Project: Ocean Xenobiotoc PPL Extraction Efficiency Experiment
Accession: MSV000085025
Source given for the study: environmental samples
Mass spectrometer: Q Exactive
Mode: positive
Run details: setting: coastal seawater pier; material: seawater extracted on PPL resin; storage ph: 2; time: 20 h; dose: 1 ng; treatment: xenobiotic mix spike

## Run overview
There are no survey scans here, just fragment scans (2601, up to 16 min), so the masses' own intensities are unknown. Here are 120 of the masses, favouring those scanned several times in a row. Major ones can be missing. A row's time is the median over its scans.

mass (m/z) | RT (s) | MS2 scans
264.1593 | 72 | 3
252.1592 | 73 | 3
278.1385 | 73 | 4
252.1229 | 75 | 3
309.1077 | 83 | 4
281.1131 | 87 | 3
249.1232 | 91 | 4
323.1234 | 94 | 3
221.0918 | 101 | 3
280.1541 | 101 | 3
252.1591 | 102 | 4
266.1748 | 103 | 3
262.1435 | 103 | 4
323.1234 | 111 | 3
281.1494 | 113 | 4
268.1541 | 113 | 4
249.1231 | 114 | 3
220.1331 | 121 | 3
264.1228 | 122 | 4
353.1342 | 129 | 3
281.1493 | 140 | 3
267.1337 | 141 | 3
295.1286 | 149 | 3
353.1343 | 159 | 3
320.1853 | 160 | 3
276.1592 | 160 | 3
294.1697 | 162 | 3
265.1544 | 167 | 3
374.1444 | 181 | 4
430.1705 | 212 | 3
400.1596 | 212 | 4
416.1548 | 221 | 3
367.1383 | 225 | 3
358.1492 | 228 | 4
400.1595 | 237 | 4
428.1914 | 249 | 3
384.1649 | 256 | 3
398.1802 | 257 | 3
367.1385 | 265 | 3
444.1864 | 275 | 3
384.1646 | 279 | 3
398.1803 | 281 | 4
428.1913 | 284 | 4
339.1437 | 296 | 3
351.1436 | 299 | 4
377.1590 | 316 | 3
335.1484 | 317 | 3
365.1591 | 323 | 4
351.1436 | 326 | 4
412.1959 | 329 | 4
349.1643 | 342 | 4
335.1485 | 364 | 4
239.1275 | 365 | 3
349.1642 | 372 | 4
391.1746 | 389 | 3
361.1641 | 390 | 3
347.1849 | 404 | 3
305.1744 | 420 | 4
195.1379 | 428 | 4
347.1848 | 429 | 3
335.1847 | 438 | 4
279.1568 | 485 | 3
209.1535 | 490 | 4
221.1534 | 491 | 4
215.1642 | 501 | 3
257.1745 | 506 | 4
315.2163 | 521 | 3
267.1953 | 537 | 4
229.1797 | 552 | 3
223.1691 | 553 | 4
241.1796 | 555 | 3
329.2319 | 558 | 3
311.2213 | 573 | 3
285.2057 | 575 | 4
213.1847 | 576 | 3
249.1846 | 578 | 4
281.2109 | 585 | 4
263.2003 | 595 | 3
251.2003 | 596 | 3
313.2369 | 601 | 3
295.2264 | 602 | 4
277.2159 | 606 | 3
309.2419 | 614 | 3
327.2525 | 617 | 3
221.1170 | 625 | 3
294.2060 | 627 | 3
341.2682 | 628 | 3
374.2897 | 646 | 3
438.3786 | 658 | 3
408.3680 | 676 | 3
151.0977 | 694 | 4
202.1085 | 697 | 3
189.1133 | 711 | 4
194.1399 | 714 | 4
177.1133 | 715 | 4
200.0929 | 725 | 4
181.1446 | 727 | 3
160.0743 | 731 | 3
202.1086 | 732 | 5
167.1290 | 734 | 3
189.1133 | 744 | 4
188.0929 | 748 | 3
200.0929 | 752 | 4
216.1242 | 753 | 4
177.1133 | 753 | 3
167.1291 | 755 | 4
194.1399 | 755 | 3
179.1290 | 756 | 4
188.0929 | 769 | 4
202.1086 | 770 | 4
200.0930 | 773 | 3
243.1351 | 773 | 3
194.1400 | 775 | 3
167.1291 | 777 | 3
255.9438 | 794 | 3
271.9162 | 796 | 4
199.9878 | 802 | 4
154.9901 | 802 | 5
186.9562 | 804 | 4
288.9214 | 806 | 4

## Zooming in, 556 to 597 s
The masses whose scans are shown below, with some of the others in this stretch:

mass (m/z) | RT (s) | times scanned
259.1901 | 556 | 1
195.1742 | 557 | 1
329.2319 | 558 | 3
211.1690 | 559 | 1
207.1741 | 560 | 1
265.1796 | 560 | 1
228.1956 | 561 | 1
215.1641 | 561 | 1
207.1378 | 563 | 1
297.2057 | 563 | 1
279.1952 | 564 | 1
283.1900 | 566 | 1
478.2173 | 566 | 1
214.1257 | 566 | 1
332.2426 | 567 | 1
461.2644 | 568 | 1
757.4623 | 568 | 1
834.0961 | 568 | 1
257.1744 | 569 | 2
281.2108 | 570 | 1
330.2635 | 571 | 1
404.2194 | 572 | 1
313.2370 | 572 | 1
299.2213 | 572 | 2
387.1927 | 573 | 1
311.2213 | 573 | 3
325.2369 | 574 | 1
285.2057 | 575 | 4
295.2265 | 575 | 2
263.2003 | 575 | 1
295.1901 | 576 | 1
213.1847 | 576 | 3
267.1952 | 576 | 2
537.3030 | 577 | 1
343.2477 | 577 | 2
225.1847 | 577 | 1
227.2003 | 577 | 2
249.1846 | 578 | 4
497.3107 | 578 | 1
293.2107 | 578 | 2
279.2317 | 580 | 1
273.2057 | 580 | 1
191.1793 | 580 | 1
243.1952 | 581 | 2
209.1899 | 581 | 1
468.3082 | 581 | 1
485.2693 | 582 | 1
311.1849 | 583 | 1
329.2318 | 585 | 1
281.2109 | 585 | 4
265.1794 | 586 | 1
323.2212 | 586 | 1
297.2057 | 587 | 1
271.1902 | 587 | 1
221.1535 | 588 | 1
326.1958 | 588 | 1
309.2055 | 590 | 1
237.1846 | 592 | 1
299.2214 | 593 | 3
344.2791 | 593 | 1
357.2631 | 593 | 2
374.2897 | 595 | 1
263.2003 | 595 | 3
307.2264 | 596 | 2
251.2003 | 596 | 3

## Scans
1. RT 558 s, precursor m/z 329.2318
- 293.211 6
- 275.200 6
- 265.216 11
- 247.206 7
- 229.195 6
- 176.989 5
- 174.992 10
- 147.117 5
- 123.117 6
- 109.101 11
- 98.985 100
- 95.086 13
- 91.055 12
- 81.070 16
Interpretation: Ion formula C18H33O5+; adduct and structure open. This scan alone may not settle the call. Some main peaks are unassigned, so the spectrum may be mixed.

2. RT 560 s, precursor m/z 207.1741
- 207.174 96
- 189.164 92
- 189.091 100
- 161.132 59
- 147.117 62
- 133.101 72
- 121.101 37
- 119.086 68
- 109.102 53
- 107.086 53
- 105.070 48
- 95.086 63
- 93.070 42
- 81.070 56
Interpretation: Ion formula C14H23O+; adduct and structure open. Estimated probability 1.00.
Peak assignments: 81.070 C6H9+; 93.070 C7H9+; 95.086 C7H11+; 105.070 C8H9+; 107.086 C8H11+; 109.102 C8H13+ (C6H10O lost); 119.086 C9H11+ (C5H12O lost); 147.117 C11H15+ (C3H8O lost); 161.132 C12H17+ (C2H6O lost); 189.164 C14H21+ (H2O lost); 207.174 precursor

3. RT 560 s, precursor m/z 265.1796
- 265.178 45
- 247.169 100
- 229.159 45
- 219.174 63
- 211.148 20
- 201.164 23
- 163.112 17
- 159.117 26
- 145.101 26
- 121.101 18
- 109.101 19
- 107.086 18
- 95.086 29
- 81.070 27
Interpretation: Likely formula C16H24O3 ([M+H]+, ion C16H25O3+). Estimated probability 0.89.
Peak assignments: 81.070 C6H9+; 95.086 C7H11+; 107.086 C8H11+; 109.101 C8H13+; 145.101 C11H13+; 159.117 C12H15+; 163.112 C11H15O+; 201.164 C15H21+ (CH2O2 + H2O lost); 211.148 C16H19+ (3 H2O lost); 219.174 C15H23O+ (CH2O2 lost); 229.159 C16H21O+ (2 H2O lost); 247.169 C16H23O2+ (H2O lost); 265.178 precursor

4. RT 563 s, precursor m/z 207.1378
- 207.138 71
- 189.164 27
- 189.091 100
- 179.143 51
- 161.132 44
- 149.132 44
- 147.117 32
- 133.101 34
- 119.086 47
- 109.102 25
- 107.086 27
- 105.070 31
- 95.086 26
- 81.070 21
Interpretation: Ion formula C13H19O2+; adduct and structure open. Estimated probability 1.00.
Peak assignments: 81.070 C6H9+; 95.086 C7H11+; 105.070 C8H9+; 107.086 C8H11+; 109.102 C8H13+ (C5H6O2 lost); 119.086 C9H11+ (C4H8O2 lost); 147.117 C11H15+ (C2H4O2 lost); 149.132 C11H17+ (C2H2O2 lost); 161.132 C12H17+ (CH2O2 lost); 179.143 C12H19O+ (CO lost); 207.138 precursor

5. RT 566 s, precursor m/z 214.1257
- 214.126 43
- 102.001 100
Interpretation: Likely Octhilinone, CCCCCCCCn1sccc1=O (C11H19NOS, [M+H]+). This scan alone may not settle the call. Estimated probability 0.88.
Peak assignments: 102.001 C3H4NOS+; 214.126 precursor
Chance of each structure for C11H19NOS [M+H]+: Octhilinone, CCCCCCCCn1sccc1=O, p=0.88; none of these, p=0.12

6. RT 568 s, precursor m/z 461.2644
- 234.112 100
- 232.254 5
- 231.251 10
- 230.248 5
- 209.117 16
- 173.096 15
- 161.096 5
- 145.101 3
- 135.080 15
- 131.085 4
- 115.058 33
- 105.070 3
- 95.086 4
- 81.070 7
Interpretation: Likely formula C25H33NO6 ([M+NH4]+, ion C25H37N2O6+). This scan alone may not settle the call. Estimated probability 0.86.
Peak assignments: 81.070 C6H9+; 135.080 C9H11O+; 161.096 C11H13O+; 173.096 C12H13O+; 209.117 C12H17O3+; 234.112 C13H16NO3+
Chance of each structure for C25H33NO6 [M+NH4]+: CC(C)OCC(O)COc1ccc(C(C)(C)c2ccc(OCC3CNC(=O)O3)cc2)cc1 (in silico), p=0.16; none of these, p=0.84

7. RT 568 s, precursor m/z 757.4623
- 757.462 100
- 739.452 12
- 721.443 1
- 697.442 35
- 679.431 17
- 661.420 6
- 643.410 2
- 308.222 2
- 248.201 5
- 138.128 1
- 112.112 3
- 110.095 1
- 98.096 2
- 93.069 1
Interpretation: Likely formula C42H64N2O10 ([M+H]+, ion C42H65N2O10+).

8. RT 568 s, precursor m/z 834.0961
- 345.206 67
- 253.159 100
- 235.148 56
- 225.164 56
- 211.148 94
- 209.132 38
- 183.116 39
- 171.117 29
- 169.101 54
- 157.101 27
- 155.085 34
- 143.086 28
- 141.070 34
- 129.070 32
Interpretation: Fragments with one fitting formula: 157.101 C12H13+, 143.086 C11H11+, 141.070 C11H9+, 129.070 C10H9+.

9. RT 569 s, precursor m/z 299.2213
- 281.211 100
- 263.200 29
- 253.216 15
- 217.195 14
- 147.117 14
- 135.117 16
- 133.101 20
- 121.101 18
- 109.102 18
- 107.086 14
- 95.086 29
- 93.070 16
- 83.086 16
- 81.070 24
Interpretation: Ion formula C17H31O4+; adduct and structure open. Estimated probability 1.00.
Peak assignments: 81.070 C6H9+; 83.086 C6H11+; 93.070 C7H9+; 95.086 C7H11+; 107.086 C8H11+; 109.102 C8H13+; 135.117 C10H15+; 147.117 C11H15+; 217.195 C16H25+; 253.216 C16H29O2+ (CH2O2 lost); 263.200 C17H27O2+ (2 H2O lost); 281.211 C17H29O3+ (H2O lost)

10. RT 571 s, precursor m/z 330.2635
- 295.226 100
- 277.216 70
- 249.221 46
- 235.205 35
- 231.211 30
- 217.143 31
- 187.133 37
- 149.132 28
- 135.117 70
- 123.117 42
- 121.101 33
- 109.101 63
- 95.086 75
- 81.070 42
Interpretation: Likely formula C18H32O4 ([M+NH4]+, ion C18H36NO4+). Estimated probability 0.99.
Peak assignments: 81.070 C6H9+; 95.086 C7H11+; 109.101 C8H13+; 123.117 C9H15+; 135.117 C10H15+; 149.132 C11H17+; 187.133 C10H19O3+; 231.211 C17H27+; 235.205 C16H27O+; 249.221 C17H29O+; 277.216 C18H29O2+ (2 H2O + NH3 lost)

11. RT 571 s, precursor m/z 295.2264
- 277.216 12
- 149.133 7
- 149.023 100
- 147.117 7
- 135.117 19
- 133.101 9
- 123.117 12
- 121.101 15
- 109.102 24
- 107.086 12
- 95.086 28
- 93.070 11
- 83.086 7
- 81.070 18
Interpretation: Appears at about the same time as scan 10, and the two masses fit one molecule, C18H32O4, as [M+NH4]+ there and [M+H-H2O]+ here. The ion is then C18H31O3+.
Peak assignments: 81.070 C6H9+; 83.086 C6H11+; 93.070 C7H9+; 95.086 C7H11+; 107.086 C8H11+; 109.102 C8H13+; 123.117 C9H15+; 135.117 C10H15+; 147.117 C11H15+; 149.133 C11H17+; 277.216 C18H29O2+ (H2O lost)

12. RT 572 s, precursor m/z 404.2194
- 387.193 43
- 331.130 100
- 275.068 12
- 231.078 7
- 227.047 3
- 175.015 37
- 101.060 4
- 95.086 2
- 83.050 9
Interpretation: Likely metal adduct ion. Estimated probability 0.57.

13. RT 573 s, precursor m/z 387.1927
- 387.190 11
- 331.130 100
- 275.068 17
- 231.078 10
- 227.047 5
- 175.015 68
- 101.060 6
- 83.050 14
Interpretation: Best ion formula, uncertain: C21H27N2O5+. Estimated probability 0.75.
Peak assignments: 83.050 C5H7O+; 101.060 C5H9O2+; 227.047 C12H7N2O3+; 231.078 C12H11N2O3+; 275.068 C13H11N2O5+; 331.130 C17H19N2O5+ (C4H8 lost); 387.190 precursor

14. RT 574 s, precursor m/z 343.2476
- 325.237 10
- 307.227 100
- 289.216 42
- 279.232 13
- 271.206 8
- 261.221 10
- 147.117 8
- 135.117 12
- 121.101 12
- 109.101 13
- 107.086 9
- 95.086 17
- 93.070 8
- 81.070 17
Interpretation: Likely formula C19H34O5 ([M+H]+, ion C19H35O5+). Estimated probability 0.82.
Peak assignments: 81.070 C6H9+; 93.070 C7H9+; 95.086 C7H11+; 107.086 C8H11+; 109.101 C8H13+; 135.117 C10H15+; 147.117 C11H15+; 261.221 C18H29O+; 271.206 C19H27O+; 279.232 C18H31O2+ (CH2O2 + H2O lost); 289.216 C19H29O2+ (3 H2O lost); 325.237 C19H33O4+ (H2O lost)
Chance of each structure for C19H34O5 [M+H]+: 8-oxononadecanedioic acid, O=C(O)CCCCCCCCCCC(=O)CCCCCCC(=O)O, p=0.07; 10-oxononadecanedioic acid, O=C(O)CCCCCCCCC(=O)CCCCCCCCC(=O)O (in silico), p=0.07; 2,2,14,14-tetramethyl-8-oxopentadecanedioic acid, CC(C)(CCCCCC(=O)CCCCCC(C)(C)C(=O)O)C(=O)O, p=0.03; none of these, p=0.83

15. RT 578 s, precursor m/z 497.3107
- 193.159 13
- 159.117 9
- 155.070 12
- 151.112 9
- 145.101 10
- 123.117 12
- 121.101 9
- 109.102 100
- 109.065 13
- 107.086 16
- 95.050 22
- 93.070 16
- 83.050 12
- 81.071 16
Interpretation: Likely formula C27H44O8 ([M+H]+, ion C27H45O8+). Estimated probability 0.85.
Peak assignments: 81.071 C6H9+; 83.050 C5H7O+; 93.070 C7H9+; 95.050 C6H7O+; 107.086 C8H11+; 109.065 C7H9O+; 109.102 C8H13+; 123.117 C9H15+; 145.101 C11H13+; 151.112 C10H15O+; 155.070 C8H11O3+; 159.117 C12H15+; 193.159 C13H21O+

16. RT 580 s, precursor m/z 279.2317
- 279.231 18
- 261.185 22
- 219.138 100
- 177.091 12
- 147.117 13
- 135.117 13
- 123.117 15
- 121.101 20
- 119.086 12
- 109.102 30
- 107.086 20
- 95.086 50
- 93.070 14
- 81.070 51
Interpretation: Ion formula C18H31O2+; adduct and structure open. Estimated probability 1.00.
Peak assignments: 81.070 C6H9+; 93.070 C7H9+; 95.086 C7H11+; 107.086 C8H11+; 109.102 C8H13+; 119.086 C9H11+; 123.117 C9H15+; 135.117 C10H15+; 147.117 C11H15+; 279.231 precursor

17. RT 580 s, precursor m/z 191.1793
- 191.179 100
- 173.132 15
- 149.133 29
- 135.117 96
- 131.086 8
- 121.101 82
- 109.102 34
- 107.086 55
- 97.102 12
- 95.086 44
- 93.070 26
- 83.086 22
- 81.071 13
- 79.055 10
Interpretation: Ion formula C14H23+; adduct and structure open. Estimated probability 1.00.
Peak assignments: 79.055 C6H7+; 81.071 C6H9+; 83.086 C6H11+; 93.070 C7H9+ (C7H14 lost); 95.086 C7H11+ (C7H12 lost); 97.102 C7H13+ (C7H10 lost); 107.086 C8H11+ (C6H12 lost); 109.102 C8H13+ (C6H10 lost); 135.117 C10H15+ (C4H8 lost); 149.133 C11H17+ (C3H6 lost); 191.179 precursor

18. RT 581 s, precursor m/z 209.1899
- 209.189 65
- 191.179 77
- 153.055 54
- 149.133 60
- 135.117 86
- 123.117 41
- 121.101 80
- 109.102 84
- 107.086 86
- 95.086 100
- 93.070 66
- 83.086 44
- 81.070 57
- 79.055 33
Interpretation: Ion formula C14H25O+; adduct and structure open. Estimated probability 1.00.
Peak assignments: 79.055 C6H7+; 81.070 C6H9+; 83.086 C6H11+; 93.070 C7H9+; 95.086 C7H11+; 107.086 C8H11+; 109.102 C8H13+; 123.117 C9H15+ (C5H10O lost); 135.117 C10H15+ (C4H10O lost); 149.133 C11H17+ (C3H8O lost); 191.179 C14H23+ (H2O lost); 209.189 precursor

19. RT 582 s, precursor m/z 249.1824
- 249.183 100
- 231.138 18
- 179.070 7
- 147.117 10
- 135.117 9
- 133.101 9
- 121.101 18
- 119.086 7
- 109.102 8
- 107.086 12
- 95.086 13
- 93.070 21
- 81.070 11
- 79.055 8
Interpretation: Best ion formula, uncertain: C14H26NaO2+. Estimated probability 0.75.
Peak assignments: 79.055 C6H7+; 81.070 C6H9+; 93.070 C7H9+; 95.086 C7H11+; 107.086 C8H11+; 109.102 C8H13+; 119.086 C9H11+; 135.117 C10H15+; 147.117 C11H15+; 249.183 precursor

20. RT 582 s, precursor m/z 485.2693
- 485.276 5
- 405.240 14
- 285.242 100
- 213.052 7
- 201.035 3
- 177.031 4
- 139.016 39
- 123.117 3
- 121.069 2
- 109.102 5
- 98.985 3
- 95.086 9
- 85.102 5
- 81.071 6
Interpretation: Fragments with one fitting formula: 109.102 C8H13+, 95.086 C7H11+, 81.071 C6H9+.

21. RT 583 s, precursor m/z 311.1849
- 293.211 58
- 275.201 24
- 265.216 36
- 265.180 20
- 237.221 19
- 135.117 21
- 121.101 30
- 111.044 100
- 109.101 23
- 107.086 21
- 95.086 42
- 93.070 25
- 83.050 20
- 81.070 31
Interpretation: Ion formula C17H27O5+; adduct and structure open. Estimated probability 0.97.
Peak assignments: 81.070 C6H9+; 83.050 C5H7O+; 93.070 C7H9+; 95.086 C7H11+; 107.086 C8H11+; 109.101 C8H13+; 111.044 C6H7O2+; 135.117 C10H15+; 265.180 C16H25O3+ (CH2O2 lost)

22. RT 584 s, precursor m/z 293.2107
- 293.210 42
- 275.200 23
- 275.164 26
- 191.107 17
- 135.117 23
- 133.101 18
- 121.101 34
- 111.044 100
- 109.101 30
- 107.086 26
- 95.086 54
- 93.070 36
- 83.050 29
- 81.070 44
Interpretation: Ion formula C18H29O3+; adduct and structure open. Estimated probability 1.00.
Peak assignments: 81.070 C6H9+; 83.050 C5H7O+; 93.070 C7H9+; 95.086 C7H11+; 107.086 C8H11+; 109.101 C8H13+; 111.044 C6H7O2+; 135.117 C10H15+; 191.107 C12H15O2+; 275.200 C18H27O2+ (H2O lost); 293.210 precursor

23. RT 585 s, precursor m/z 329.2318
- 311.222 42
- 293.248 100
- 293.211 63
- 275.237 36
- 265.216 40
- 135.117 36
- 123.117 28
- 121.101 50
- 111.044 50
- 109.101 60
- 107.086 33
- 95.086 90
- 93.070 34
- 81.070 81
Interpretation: Ion formula C18H33O5+; adduct and structure open. Estimated probability 0.94.
Peak assignments: 81.070 C6H9+; 93.070 C7H9+; 95.086 C7H11+; 107.086 C8H11+; 109.101 C8H13+; 111.044 C6H7O2+; 123.117 C9H15+; 135.117 C10H15+; 265.216 C17H29O2+ (CH2O2 + H2O lost); 293.211 C18H29O3+ (2 H2O lost); 311.222 C18H31O4+ (H2O lost)

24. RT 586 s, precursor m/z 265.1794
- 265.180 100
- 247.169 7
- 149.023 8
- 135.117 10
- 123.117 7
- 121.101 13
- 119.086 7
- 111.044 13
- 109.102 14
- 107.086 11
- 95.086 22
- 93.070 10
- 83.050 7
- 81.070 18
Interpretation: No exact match. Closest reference: b-Caryophyllene oxide, C=C1CCC2OC2(C)CCC2C1CC2(C)C ([M+H]+ 221.1900), shifted by +43.9898 (+CO2). 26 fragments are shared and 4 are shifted. Likely C16H24O3, observed as [M+H]+. Treat the relationship as a lead only.
Peak assignments: 81.070 C6H9+; 83.050 C5H7O+; 93.070 C7H9+; 95.086 C7H11+; 107.086 C8H11+; 109.102 C8H13+; 111.044 C6H7O2+; 119.086 C9H11+; 123.117 C9H15+; 135.117 C10H15+; 247.169 C16H23O2+ (H2O lost); 265.180 precursor

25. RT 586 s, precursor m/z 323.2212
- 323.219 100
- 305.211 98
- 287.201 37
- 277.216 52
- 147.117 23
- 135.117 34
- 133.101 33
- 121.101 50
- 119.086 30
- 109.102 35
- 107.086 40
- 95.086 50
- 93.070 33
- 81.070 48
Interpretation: Precursor loses H2O to 305.211, 2 H2O to 287.201, CH2O2 to 277.216. Fragments with one fitting formula: 147.117 C11H15+, 135.117 C10H15+, 119.086 C9H11+, 109.102 C8H13+, 107.086 C8H11+, 95.086 C7H11+, 93.070 C7H9+, 81.070 C6H9+.

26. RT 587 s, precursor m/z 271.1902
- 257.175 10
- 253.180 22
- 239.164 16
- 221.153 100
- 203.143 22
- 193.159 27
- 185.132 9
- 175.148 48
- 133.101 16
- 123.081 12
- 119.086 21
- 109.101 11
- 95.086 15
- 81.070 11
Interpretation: A weak lead: FA 14:2;O2 methyl ester, C15H26O4, [M+H]+. Estimated probability 0.53.
Peak assignments: 81.070 C6H9+; 95.086 C7H11+; 109.101 C8H13+; 119.086 C9H11+; 123.081 C8H11O+; 175.148 C13H19+; 185.132 C14H17+; 193.159 C13H21O+ (C2H6O3 lost); 203.143 C14H19O+; 221.153 C14H21O2+; 239.164 C14H23O3+ (CH4O lost); 253.180 C15H25O3+ (H2O lost); 257.175 C14H25O4+ (CH2 lost)

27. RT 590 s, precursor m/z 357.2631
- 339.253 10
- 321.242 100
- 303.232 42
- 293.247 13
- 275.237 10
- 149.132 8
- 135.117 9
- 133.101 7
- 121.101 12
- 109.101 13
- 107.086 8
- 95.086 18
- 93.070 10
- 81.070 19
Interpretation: Likely formula C20H36O5 ([M+H]+, ion C20H37O5+).

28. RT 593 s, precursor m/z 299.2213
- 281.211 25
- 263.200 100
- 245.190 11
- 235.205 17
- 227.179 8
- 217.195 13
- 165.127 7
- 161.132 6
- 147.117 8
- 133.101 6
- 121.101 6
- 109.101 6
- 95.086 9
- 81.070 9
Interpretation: Likely formula C17H30O4 ([M+H]+, ion C17H31O4+).

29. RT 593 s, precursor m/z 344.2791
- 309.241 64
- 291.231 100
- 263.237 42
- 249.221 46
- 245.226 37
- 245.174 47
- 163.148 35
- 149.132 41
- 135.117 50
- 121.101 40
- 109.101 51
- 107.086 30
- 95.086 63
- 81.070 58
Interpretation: Likely formula C19H34O4 ([M+NH4]+, ion C19H38NO4+). Estimated probability 0.96.
Peak assignments: 81.070 C6H9+; 95.086 C7H11+; 107.086 C8H11+; 109.101 C8H13+; 135.117 C10H15+; 149.132 C11H17+; 163.148 C12H19+; 245.226 C18H29+; 249.221 C17H29O+; 263.237 C18H31O+

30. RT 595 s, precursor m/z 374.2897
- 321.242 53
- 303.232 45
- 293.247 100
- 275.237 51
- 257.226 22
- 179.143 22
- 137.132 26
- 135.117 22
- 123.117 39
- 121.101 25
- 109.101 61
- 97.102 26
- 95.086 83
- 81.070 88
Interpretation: Comes out with scan 27, and the two masses fit one molecule, C20H36O5, as [M+H]+ there and [M+NH4]+ here. That would make the ion C20H40NO5+.
Peak assignments: 81.070 C6H9+; 95.086 C7H11+; 97.102 C7H13+; 109.101 C8H13+; 123.117 C9H15+; 135.117 C10H15+; 137.132 C10H17+; 179.143 C12H19O+; 257.226 C19H29+; 275.237 C19H31O+

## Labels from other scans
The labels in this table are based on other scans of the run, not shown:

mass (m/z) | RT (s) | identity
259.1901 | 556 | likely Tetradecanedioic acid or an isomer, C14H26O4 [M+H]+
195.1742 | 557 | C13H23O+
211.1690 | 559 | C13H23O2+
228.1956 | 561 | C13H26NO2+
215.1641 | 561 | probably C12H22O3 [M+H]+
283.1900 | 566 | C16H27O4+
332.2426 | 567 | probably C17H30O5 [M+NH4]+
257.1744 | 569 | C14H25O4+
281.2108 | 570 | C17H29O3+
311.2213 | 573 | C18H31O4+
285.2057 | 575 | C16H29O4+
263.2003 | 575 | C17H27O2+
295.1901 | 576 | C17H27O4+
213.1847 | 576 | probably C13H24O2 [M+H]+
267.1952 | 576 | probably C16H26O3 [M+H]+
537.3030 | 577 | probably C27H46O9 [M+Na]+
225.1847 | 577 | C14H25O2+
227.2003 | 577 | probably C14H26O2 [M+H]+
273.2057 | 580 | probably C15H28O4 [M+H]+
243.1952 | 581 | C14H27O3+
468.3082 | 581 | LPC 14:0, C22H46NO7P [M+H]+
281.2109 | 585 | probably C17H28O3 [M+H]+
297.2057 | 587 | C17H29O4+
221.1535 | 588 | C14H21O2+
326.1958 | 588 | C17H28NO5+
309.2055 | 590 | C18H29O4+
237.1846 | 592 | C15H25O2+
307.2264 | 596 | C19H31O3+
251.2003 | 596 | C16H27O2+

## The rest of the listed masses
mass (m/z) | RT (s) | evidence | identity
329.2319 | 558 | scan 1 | probably C18H33O5+ (the spectrum may be mixed)
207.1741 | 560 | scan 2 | C14H23O+
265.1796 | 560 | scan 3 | probably C16H24O3 [M+H]+
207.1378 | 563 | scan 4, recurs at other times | C13H19O2+ (perhaps background, or a peak's tail)
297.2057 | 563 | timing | probably [M+H-H2O]+ of the molecule that gives 332.2426 (C17H30O5)
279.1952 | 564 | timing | probably [M+H-2H2O]+ of the molecule that gives 332.2426 (C17H30O5)
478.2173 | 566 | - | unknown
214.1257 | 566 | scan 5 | likely Octhilinone, C11H19NOS [M+H]+, usually a lab contaminant
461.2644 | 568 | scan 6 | probably C25H33NO6 [M+NH4]+
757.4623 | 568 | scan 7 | probably C42H64N2O10 [M+H]+
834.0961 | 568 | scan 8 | unknown
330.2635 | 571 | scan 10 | probably C18H32O4 [M+NH4]+
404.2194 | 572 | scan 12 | probably a metal adduct ion
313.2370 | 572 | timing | probably [M+H]+ of the molecule that gives 330.2635 (C18H32O4)
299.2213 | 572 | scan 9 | C17H31O4+
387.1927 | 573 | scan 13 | tentatively C21H27N2O5+
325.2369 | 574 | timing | probably [M+H-H2O]+ of the molecule that gives 343.2477 (C19H34O5)
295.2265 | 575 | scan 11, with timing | probably [M+H-H2O]+ of the molecule that gives 330.2635 (C18H32O4)
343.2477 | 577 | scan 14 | probably C19H34O5 [M+H]+
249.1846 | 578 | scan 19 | tentatively C14H26NaO2+
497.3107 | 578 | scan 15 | probably C27H44O8 [M+H]+
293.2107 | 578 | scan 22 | C18H29O3+
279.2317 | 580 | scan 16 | C18H31O2+
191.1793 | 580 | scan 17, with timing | probably [M+H-2H2O]+ of the molecule that gives 227.2003 (C14H26O2)
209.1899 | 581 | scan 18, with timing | probably [M+H-H2O]+ of the molecule that gives 227.2003 (C14H26O2)
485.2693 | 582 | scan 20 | unknown
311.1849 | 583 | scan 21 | C17H27O5+
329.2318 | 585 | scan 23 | C18H33O5+
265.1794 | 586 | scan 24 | probably C16H24O3 [M+H]+
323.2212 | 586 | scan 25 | unknown
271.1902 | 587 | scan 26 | tentatively FA 14:2;O2 methyl ester, C15H26O4 [M+H]+
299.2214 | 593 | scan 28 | probably C17H30O4 [M+H]+
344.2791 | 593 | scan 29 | probably C19H34O4 [M+NH4]+
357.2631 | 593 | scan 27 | probably C20H36O5 [M+H]+
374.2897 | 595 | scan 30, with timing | probably [M+NH4]+ of the molecule that gives 357.2631 (C20H36O5)
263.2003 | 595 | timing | probably [M+H-2H2O]+ of the molecule that gives 299.2214 (C17H30O4)

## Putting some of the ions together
- At 567 s, 3 masses probably come from one molecule, C17H30O5: 332.2426 [M+NH4]+, 297.2057 [M+H-H2O]+ and 279.1952 [M+H-2H2O]+.
- At 571 s, 3 masses probably come from one molecule, C18H32O4: 330.2635 [M+NH4]+, 313.2370 [M+H]+ and 295.2265 [M+H-H2O]+.
- At 577 s, 2 masses probably come from one molecule, C19H34O5: 343.2477 [M+H]+ and 325.2369 [M+H-H2O]+.
- At 577 s, 3 masses probably come from one molecule, C14H26O2: 227.2003 [M+H]+, 209.1899 [M+H-H2O]+ and 191.1793 [M+H-2H2O]+.
- At 593 s, 2 masses probably come from one molecule, C17H30O4: 299.2214 [M+H]+ and 263.2003 [M+H-2H2O]+.
- At 593 s, 2 masses probably come from one molecule, C20H36O5: 357.2631 [M+H]+ and 374.2897 [M+NH4]+.